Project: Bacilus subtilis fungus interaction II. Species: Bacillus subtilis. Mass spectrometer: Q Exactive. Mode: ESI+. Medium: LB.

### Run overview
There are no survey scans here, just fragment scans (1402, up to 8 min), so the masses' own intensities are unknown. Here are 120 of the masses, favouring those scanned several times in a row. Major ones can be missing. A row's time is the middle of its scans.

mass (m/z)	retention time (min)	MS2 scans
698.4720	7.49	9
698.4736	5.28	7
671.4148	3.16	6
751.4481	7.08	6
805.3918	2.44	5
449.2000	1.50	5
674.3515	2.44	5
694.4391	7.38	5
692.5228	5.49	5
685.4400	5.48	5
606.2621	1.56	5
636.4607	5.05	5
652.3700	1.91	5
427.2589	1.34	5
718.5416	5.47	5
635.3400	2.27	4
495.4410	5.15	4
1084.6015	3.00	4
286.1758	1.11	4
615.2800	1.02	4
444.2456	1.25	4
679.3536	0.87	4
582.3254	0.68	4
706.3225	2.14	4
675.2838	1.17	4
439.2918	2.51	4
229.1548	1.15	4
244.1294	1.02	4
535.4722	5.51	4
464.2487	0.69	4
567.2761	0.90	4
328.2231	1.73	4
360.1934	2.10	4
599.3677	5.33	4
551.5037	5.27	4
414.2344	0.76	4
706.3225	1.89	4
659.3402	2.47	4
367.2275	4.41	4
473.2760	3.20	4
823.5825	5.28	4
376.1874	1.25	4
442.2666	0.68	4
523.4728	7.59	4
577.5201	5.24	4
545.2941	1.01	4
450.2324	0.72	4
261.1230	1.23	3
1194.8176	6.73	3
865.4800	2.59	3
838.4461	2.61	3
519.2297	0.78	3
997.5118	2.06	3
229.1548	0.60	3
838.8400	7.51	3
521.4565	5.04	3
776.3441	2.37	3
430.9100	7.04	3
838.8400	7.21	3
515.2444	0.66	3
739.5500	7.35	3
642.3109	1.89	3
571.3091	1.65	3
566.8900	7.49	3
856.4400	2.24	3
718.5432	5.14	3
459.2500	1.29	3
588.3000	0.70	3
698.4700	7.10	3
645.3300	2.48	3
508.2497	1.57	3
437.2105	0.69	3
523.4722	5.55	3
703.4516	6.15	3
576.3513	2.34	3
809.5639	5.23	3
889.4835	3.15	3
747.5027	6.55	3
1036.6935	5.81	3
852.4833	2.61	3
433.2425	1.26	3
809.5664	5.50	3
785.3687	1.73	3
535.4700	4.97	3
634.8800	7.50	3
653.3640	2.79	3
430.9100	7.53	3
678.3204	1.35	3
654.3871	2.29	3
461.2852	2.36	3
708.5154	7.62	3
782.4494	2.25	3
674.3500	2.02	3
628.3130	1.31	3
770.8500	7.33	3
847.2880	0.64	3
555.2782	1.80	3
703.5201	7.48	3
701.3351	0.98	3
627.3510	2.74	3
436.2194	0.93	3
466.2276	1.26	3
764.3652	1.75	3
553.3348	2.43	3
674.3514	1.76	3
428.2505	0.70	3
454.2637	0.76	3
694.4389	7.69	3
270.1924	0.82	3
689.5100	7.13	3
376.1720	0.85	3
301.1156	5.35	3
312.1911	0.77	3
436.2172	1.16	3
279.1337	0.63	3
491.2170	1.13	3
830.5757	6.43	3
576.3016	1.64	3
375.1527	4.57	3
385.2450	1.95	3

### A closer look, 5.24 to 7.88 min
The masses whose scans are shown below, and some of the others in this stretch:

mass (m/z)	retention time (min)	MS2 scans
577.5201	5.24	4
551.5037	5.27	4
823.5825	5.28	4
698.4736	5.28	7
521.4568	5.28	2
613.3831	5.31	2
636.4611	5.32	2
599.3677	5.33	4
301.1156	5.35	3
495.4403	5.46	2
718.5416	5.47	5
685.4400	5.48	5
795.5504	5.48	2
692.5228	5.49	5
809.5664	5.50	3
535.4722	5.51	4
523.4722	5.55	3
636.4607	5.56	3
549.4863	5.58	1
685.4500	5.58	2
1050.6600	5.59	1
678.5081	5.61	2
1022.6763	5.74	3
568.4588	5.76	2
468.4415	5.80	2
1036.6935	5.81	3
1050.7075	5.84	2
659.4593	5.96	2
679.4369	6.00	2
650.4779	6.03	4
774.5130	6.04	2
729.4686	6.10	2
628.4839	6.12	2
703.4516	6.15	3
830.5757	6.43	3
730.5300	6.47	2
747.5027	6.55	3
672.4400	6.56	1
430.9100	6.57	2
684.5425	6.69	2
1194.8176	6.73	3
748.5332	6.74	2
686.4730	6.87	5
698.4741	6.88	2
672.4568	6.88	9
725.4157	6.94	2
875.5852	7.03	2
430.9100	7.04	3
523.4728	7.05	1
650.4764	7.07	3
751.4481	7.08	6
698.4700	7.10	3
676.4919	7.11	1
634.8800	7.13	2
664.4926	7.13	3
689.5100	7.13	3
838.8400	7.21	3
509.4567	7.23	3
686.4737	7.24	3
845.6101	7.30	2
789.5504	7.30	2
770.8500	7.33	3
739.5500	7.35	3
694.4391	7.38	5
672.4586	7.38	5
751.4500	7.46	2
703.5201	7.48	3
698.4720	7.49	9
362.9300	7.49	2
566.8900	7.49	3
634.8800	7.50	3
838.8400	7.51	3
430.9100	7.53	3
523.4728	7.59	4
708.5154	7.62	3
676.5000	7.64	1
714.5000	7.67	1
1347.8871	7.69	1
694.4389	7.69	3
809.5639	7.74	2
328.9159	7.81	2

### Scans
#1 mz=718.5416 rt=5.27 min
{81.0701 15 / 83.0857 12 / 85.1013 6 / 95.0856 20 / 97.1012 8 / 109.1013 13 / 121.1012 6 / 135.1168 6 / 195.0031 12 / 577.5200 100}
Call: [M+H]+ of PE 34:1, C39H76NO8P (rule-based lipid annotation).
Fragment ions:
m/z 81.0701 C6H9+
m/z 83.0857 C6H11+
m/z 85.1013 C6H13+
m/z 95.0856 C7H11+
m/z 97.1012 C7H13+
m/z 109.1013 C8H13+
m/z 121.1012 C9H13+
m/z 135.1168 C10H15+
m/z 577.5200 C37H69O4+

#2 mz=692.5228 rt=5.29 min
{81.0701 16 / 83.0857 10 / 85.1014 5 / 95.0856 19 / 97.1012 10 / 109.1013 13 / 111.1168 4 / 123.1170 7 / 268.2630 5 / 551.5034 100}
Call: Fragments are those of a phosphatidylethanolamine. Mass fits PE 32:0, C37H74NO8P, as [M+H]+. Sum composition; the individual chains are not resolved.
Fragment ions:
m/z 81.0701 C6H9+
m/z 83.0857 C6H11+
m/z 85.1014 C6H13+
m/z 95.0856 C7H11+
m/z 97.1012 C7H13+
m/z 109.1013 C8H13+
m/z 111.1168 C8H15+
m/z 123.1170 C9H15+
m/z 268.2630 C17H34NO+
m/z 551.5034 C35H67O4+

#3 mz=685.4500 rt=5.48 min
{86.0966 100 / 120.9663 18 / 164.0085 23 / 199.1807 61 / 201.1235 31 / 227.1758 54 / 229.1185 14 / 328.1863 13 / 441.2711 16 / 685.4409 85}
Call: Fragments with one fitting formula: 86.0966 C5H12N+. Often a marker: 86.0966 (leucine or isoleucine immonium); isomers are possible. No confident formula. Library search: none.

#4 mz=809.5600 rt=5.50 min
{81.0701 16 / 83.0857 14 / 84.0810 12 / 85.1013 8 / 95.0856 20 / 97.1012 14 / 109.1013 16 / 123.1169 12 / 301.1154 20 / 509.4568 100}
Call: Fragments with one fitting formula: 123.1169 C9H15+, 109.1013 C8H13+, 97.1012 C7H13+, 95.0856 C7H11+, 85.1013 C6H13+, 84.0810 C5H10N+, 83.0857 C6H11+, 81.0701 C6H9+. No confident formula. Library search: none.

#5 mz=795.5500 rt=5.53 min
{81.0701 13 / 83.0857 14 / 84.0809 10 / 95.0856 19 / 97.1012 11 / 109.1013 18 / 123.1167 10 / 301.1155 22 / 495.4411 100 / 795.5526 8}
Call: Fragments with one fitting formula: 123.1167 C9H15+, 109.1013 C8H13+, 97.1012 C7H13+, 95.0856 C7H11+, 84.0809 C5H10N+, 83.0857 C6H11+, 81.0701 C6H9+. No confident formula. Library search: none.

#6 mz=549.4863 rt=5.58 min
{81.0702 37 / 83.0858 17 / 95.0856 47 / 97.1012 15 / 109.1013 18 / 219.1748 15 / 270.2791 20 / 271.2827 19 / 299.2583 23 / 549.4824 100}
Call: Fragments with one fitting formula: 109.1013 C8H13+, 97.1012 C7H13+, 95.0856 C7H11+, 83.0858 C6H11+, 81.0702 C6H9+. Candidate ion formulas, none certain: C35H65O4+ 0.24. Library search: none.

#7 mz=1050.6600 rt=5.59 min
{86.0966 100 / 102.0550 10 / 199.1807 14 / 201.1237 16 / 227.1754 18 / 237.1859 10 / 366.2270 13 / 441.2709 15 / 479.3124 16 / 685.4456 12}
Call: Fragments with one fitting formula: 102.0550 C4H8NO2+, 86.0966 C5H12N+. Often a marker: 86.0966 (leucine or isoleucine immonium); isomers are possible. No confident formula. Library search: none.

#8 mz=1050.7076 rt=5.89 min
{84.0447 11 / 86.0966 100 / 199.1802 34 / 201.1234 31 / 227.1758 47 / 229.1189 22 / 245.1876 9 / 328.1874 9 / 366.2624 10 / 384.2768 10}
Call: Likely formula C54H95N7O13 ([M+H]+, ion C54H96N7O13+). Confidence 0.95. Class: Peptidomimetics.
Chance of each structure for C54H95N7O13 [M+H]+:
Surfactin D, CC(C)CCCCCCCCCCC1CC(=O)NC(CCC(=O)O)C(=O)NC(CC(C)C)C(=O)NC(CC(C)C)C(=O)NC(C(C)C)C(=O)NC(CC(=O)O)C(=O)NC(CC(C)C)C(=O)NC(CC(C)C)C(=O)O1 15%
CCCCCCCCCCCCCC1CC(=O)NC(CCC(=O)O)C(=O)NC(CC(C)C)C(=O)NC(CC(C)C)C(=O)NC(C(C)C)C(=O)NC(CC(=O)O)C(=O)NC(CC(C)C)C(=O)NC(CC(C)C)C(=O)O1 (in silico) 14%
CCC(C)C1NC(=O)C(CC(C)C)NC(=O)C(CC(=O)O)NC(=O)C(C(C)C)NC(=O)C(CC(C)C)NC(=O)C(CC(C)C)NC(=O)C(CCC(=O)O)NC(=O)CC(CCCCCCCCCCC(C)C)OC1=O (in silico) 4%
not listed 67%
Fragment ions:
m/z 84.0447 C4H6NO+
m/z 86.0966 C5H12N+
m/z 199.1802 C11H23N2O+
m/z 201.1234 C9H17N2O3+
m/z 227.1758 C12H23N2O2+
m/z 366.2624 C17H32N7O2+

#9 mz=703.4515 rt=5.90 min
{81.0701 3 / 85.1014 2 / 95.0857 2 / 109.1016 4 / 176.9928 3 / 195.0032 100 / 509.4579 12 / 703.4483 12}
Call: Likely formula C35H69O10P ([M+Na]+, ion C35H69NaO10P+). Confidence 0.96. Class: Glycerophospholipids.
Fragment ions:
m/z 195.0032 C3H9NaO6P+
m/z 509.4579 C32H61O4+
m/z 703.4483 C35H69NaO10P+ (precursor)

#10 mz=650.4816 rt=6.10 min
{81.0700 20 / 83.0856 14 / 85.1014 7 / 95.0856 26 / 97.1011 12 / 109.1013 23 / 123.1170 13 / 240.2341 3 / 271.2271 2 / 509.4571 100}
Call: Fragments with one fitting formula: 123.1170 C9H15+, 109.1013 C8H13+, 97.1011 C7H13+, 95.0856 C7H11+, 85.1014 C6H13+, 83.0856 C6H11+, 81.0700 C6H9+. Candidate ion formulas, none certain: C41H64NO5+ 0.10. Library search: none.

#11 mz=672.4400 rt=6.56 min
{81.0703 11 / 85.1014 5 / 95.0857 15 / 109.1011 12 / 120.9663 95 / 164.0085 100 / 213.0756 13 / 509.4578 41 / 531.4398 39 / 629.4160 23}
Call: Fragments with one fitting formula: 109.1011 C8H13+, 95.0857 C7H11+, 81.0703 C6H9+. No confident formula. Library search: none.

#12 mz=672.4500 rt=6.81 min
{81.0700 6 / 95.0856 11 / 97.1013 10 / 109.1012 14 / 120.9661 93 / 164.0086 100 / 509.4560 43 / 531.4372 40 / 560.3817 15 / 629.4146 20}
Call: Fragments with one fitting formula: 109.1012 C8H13+, 97.1013 C7H13+, 95.0856 C7H11+, 81.0700 C6H9+. No confident formula. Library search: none.

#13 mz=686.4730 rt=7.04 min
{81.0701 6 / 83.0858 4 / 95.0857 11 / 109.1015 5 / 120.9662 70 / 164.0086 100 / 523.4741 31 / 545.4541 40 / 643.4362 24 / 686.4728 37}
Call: Likely formula C35H70NO8P ([M+Na]+, ion C35H70NNaO8P+). Confidence 0.95.
Fragment ions:
m/z 81.0701 C6H9+
m/z 83.0858 C6H11+
m/z 95.0857 C7H11+
m/z 109.1015 C8H13+
m/z 164.0086 C2H8NNaO4P+
m/z 523.4741 C33H63O4+
m/z 545.4541 C33H62NaO4+
m/z 686.4728 C35H70NNaO8P+ (precursor)

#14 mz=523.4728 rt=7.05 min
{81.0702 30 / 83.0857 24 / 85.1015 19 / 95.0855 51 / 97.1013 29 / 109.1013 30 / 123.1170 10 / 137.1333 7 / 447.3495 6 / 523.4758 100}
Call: Best ion formula, uncertain: C33H63O4+. Confidence 0.66.
Fragment ions:
m/z 81.0702 C6H9+
m/z 83.0857 C6H11+
m/z 85.1015 C6H13+
m/z 95.0855 C7H11+
m/z 97.1013 C7H13+
m/z 109.1013 C8H13+
m/z 123.1170 C9H15+
m/z 137.1333 C10H17+
m/z 523.4758 C33H63O4+ (precursor)

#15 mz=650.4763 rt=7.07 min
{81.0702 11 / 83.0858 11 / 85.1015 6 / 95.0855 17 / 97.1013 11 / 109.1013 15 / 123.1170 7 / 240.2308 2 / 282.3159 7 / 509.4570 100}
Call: Level 3: PE 29:0 | C34H68NO8P | [M+H]+.
Fragment ions:
m/z 81.0702 C6H9+
m/z 83.0858 C6H11+
m/z 85.1015 C6H13+
m/z 95.0855 C7H11+
m/z 97.1013 C7H13+
m/z 109.1013 C8H13+
m/z 123.1170 C9H15+
m/z 282.3159 C19H40N+
m/z 509.4570 C32H61O4+

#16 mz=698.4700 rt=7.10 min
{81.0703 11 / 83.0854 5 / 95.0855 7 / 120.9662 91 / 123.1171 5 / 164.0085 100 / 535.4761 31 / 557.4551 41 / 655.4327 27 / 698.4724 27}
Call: Likely formula C36H70NO8P ([M+Na]+, ion C36H70NNaO8P+). Confidence 0.96. Class: Glycerophospholipids.
Fragment ions:
m/z 81.0703 C6H9+
m/z 83.0854 C6H11+
m/z 95.0855 C7H11+
m/z 123.1171 C9H15+
m/z 164.0085 C2H8NNaO4P+
m/z 557.4551 C34H62NaO4+
m/z 655.4327 C34H65NaO8P+
m/z 698.4724 C36H70NNaO8P+ (precursor)

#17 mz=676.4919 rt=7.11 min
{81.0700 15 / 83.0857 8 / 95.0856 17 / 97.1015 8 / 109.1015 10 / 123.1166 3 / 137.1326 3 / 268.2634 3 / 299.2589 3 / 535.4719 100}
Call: Fragments are those of a phosphatidylethanolamine. Mass fits PE 31:1, C36H70NO8P, as [M+H]+.
Fragment ions:
m/z 81.0700 C6H9+
m/z 83.0857 C6H11+
m/z 95.0856 C7H11+
m/z 97.1015 C7H13+
m/z 109.1015 C8H13+
m/z 535.4719 C34H63O4+

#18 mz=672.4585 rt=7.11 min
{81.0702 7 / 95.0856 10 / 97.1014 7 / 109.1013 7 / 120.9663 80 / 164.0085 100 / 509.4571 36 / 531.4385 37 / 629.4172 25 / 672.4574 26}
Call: [M+Na]+ of PE 29:0, C34H68NO8P. Confidence 0.99.
Fragment ions:
m/z 81.0702 C6H9+
m/z 95.0856 C7H11+
m/z 97.1014 C7H13+
m/z 109.1013 C8H13+
m/z 164.0085 C2H8NNaO4P+
m/z 531.4385 C32H60NaO4+
m/z 629.4172 C32H63NaO8P+
m/z 672.4574 C34H68NNaO8P+ (precursor)

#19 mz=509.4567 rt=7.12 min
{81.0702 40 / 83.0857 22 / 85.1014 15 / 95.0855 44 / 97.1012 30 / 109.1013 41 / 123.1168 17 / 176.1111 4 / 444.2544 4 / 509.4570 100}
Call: Best ion formula, uncertain: C32H61O4+. Possibly formed in the source. Confidence 0.81.
Fragment ions:
m/z 81.0702 C6H9+
m/z 83.0857 C6H11+
m/z 85.1014 C6H13+
m/z 95.0855 C7H11+
m/z 97.1012 C7H13+
m/z 109.1013 C8H13+
m/z 123.1168 C9H15+
m/z 509.4570 C32H61O4+ (precursor)

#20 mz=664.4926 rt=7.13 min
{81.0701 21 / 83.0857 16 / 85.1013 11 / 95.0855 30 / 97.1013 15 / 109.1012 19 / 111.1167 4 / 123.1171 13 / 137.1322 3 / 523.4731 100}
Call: Level 3: PE 30:0 | C35H70NO8P | [M+H]+. Sum composition; the individual chains are not resolved.
Fragment ions:
m/z 81.0701 C6H9+
m/z 83.0857 C6H11+
m/z 85.1013 C6H13+
m/z 95.0855 C7H11+
m/z 97.1013 C7H13+
m/z 109.1012 C8H13+
m/z 123.1171 C9H15+
m/z 523.4731 C33H63O4+

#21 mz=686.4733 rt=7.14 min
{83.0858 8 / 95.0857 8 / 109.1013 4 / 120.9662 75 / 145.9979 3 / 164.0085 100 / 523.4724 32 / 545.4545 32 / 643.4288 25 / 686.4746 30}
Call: Likely formula C35H70NO8P ([M+Na]+, ion C35H70NNaO8P+). Confidence 0.95. Class: Glycerophospholipids.
Fragment ions:
m/z 83.0858 C6H11+
m/z 95.0857 C7H11+
m/z 164.0085 C2H8NNaO4P+
m/z 545.4545 C33H62NaO4+
m/z 643.4288 C33H65NaO8P+
m/z 686.4746 C35H70NNaO8P+ (precursor)

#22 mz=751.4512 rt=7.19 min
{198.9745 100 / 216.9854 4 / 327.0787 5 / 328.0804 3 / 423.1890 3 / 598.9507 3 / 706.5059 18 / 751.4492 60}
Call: Candidate ion formulas, none certain: C41H64N2NaO9+ 0.13. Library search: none.

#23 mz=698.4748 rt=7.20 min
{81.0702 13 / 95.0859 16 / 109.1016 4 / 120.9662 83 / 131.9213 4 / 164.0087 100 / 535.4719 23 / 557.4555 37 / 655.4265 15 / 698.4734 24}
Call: Likely formula C36H70NO8P ([M+Na]+, ion C36H70NNaO8P+). Confidence 0.97. Class: Glycerophospholipids.
Fragment ions:
m/z 81.0702 C6H9+
m/z 95.0859 C7H11+
m/z 109.1016 C8H13+
m/z 164.0087 C2H8NNaO4P+
m/z 557.4555 C34H62NaO4+
m/z 698.4734 C36H70NNaO8P+ (precursor)

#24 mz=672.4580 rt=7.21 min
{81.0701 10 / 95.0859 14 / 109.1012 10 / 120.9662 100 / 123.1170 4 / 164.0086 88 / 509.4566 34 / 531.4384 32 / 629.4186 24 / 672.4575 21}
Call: The ion is C34H68NNaO8P+. Confidence 1.00. Class: Glycerophospholipids.
Fragment ions:
m/z 81.0701 C6H9+
m/z 95.0859 C7H11+
m/z 109.1012 C8H13+
m/z 123.1170 C9H15+
m/z 164.0086 C2H8NNaO4P+
m/z 531.4384 C32H60NaO4+
m/z 629.4186 C32H63NaO8P+
m/z 672.4575 C34H68NNaO8P+ (precursor)

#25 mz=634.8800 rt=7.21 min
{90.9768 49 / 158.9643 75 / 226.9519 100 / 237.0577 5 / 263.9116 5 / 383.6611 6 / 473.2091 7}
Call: Likely salt cluster ion. Confidence 0.80.

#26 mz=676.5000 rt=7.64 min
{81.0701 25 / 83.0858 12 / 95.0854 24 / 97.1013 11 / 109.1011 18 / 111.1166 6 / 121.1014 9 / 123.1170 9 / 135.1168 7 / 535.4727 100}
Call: Candidate ion formulas, none certain: C36H70NO10+ 0.67. The first would be C36H66O10 as [M+NH4]+. Assuming C36H70NO10+: peaks explained: 535.4727 C34H63O4+, 135.1168 C10H15+, 123.1170 C9H15+, 121.1014 C9H13+, 111.1166 C8H15+, 109.1011 C8H13+, 97.1013 C7H13+, 95.0854 C7H11+, 83.0858 C6H11+, 81.0701 C6H9+. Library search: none.

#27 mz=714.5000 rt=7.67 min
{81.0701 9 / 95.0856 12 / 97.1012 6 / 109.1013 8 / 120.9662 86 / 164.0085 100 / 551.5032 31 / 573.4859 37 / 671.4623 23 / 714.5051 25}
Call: Fragments with one fitting formula: 109.1013 C8H13+, 97.1012 C7H13+, 95.0856 C7H11+, 81.0701 C6H9+. No confident formula. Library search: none.

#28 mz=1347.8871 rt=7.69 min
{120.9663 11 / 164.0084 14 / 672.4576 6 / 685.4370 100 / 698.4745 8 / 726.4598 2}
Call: Best ion formula, uncertain: C84H126NaO8P2+. Another ion of the same compound would help confirm this. Some main peaks are unassigned, so the spectrum may be mixed.

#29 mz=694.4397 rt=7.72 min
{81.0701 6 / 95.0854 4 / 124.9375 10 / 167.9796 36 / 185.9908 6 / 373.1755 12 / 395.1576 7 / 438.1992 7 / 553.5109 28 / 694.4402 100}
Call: Fragments with one fitting formula: 95.0854 C7H11+, 81.0701 C6H9+. No confident formula. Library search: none.

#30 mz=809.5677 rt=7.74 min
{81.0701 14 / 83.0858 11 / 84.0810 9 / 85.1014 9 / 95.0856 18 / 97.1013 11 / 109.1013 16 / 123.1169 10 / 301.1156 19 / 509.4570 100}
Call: Likely formula C41H81N2O11P ([M+H]+, ion C41H82N2O11P+). Confidence 0.90. Class: Glycerophospholipids.
Chance of each structure for C41H81N2O11P [M+H]+:
CCCCCCCCCCCCCCC(=O)OCC(COP(=O)(O)OCC(O)COC(=O)C(N)CCCCN)OC(=O)CCCCCCCCCCCCC 26%
CCCCCCCCCCCCCCC(=O)OC(COC(=O)CCCCCCCCCCCCC)COP(=O)(O)OCC(O)COC(=O)C(N)CCCCN (in silico) 13%
not listed 61%
Fragment ions:
m/z 81.0701 C6H9+
m/z 83.0858 C6H11+
m/z 84.0810 C5H10N+
m/z 85.1014 C6H13+
m/z 95.0856 C7H11+
m/z 97.1013 C7H13+
m/z 109.1013 C8H13+
m/z 123.1169 C9H15+
m/z 509.4570 C32H61O4+

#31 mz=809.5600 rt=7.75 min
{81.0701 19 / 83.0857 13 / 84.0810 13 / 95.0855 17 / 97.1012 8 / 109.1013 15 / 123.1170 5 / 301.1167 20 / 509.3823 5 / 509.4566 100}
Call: Fragments with one fitting formula: 123.1170 C9H15+, 109.1013 C8H13+, 97.1012 C7H13+, 95.0855 C7H11+, 84.0810 C5H10N+, 83.0857 C6H11+, 81.0701 C6H9+. No confident formula. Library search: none.

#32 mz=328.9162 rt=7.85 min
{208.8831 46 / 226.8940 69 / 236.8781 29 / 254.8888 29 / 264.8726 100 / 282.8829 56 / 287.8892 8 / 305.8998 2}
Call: Likely inorganic or metal-containing ion. Confidence 0.80.

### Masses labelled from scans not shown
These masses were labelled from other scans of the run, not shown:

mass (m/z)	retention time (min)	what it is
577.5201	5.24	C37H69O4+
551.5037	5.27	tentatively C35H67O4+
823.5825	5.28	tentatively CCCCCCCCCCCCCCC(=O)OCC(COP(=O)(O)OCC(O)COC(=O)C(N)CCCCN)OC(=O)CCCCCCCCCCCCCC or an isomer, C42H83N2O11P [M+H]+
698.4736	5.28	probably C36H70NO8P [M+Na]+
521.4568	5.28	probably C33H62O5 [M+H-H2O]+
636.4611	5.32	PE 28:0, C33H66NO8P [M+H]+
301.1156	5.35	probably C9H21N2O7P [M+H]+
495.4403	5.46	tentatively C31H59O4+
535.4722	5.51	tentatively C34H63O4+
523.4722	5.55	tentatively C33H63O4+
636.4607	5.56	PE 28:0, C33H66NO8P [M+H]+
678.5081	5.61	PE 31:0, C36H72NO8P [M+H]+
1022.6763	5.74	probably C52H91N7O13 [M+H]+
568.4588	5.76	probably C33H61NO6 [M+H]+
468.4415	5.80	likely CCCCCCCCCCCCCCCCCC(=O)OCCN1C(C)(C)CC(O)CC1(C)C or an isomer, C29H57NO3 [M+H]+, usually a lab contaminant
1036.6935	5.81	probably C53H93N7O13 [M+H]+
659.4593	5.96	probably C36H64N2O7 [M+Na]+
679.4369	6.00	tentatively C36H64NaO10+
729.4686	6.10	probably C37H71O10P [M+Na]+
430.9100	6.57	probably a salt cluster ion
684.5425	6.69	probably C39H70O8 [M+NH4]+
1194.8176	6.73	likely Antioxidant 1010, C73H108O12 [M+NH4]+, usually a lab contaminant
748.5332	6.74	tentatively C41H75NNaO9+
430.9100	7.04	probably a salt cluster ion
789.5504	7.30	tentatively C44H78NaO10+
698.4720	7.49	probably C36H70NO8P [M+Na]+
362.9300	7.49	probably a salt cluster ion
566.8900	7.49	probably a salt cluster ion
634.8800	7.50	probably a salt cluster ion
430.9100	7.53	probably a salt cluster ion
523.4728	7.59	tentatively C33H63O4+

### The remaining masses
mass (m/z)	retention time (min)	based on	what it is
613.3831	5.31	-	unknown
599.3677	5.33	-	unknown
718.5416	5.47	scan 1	PE 34:1, C39H76NO8P [M+H]+
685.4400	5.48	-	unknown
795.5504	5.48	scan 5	unknown
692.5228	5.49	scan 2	PE 32:0, C37H74NO8P [M+H]+
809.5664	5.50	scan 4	unknown
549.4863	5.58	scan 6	unknown
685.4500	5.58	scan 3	unknown
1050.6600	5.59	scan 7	unknown
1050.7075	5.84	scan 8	probably C54H95N7O13 [M+H]+
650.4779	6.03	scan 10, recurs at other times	unknown (perhaps background, or a peak's tail)
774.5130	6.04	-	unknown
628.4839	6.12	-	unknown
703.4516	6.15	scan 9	probably C35H69O10P [M+Na]+
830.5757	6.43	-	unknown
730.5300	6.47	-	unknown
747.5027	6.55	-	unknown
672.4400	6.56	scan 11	unknown
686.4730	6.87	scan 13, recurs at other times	probably C35H70NO8P [M+Na]+ (perhaps background, or a peak's tail)
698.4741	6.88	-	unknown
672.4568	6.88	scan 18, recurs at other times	PE 29:0, C34H68NO8P [M+Na]+ (perhaps background, or a peak's tail)
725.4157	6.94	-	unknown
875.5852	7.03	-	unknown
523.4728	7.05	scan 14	tentatively C33H63O4+
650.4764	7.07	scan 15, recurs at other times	PE 29:0, C34H68NO8P [M+H]+ (perhaps background, or a peak's tail)
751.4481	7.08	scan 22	unknown
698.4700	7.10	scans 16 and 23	probably C36H70NO8P [M+Na]+
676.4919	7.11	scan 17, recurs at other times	PE 31:1, C36H70NO8P [M+H]+ (perhaps background, or a peak's tail)
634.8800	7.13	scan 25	probably a salt cluster ion
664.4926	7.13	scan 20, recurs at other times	PE 30:0, C35H70NO8P [M+H]+ (perhaps background, or a peak's tail)
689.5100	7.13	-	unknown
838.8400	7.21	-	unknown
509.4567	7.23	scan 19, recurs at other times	tentatively C32H61O4+ (perhaps background, or a peak's tail)
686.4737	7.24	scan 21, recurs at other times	probably C35H70NO8P [M+Na]+ (perhaps background, or a peak's tail)
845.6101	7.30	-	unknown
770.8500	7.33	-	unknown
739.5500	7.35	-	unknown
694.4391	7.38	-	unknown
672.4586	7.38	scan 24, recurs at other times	C34H68NNaO8P+ (perhaps background, or a peak's tail)
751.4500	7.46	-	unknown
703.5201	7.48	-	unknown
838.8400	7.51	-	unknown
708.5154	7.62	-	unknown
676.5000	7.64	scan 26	unknown
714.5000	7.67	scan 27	unknown
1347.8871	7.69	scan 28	tentatively C84H126NaO8P2+ (the spectrum may be mixed)
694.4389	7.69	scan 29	unknown
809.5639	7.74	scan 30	probably C41H81N2O11P [M+H]+
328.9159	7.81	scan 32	probably an inorganic or metal-containing ion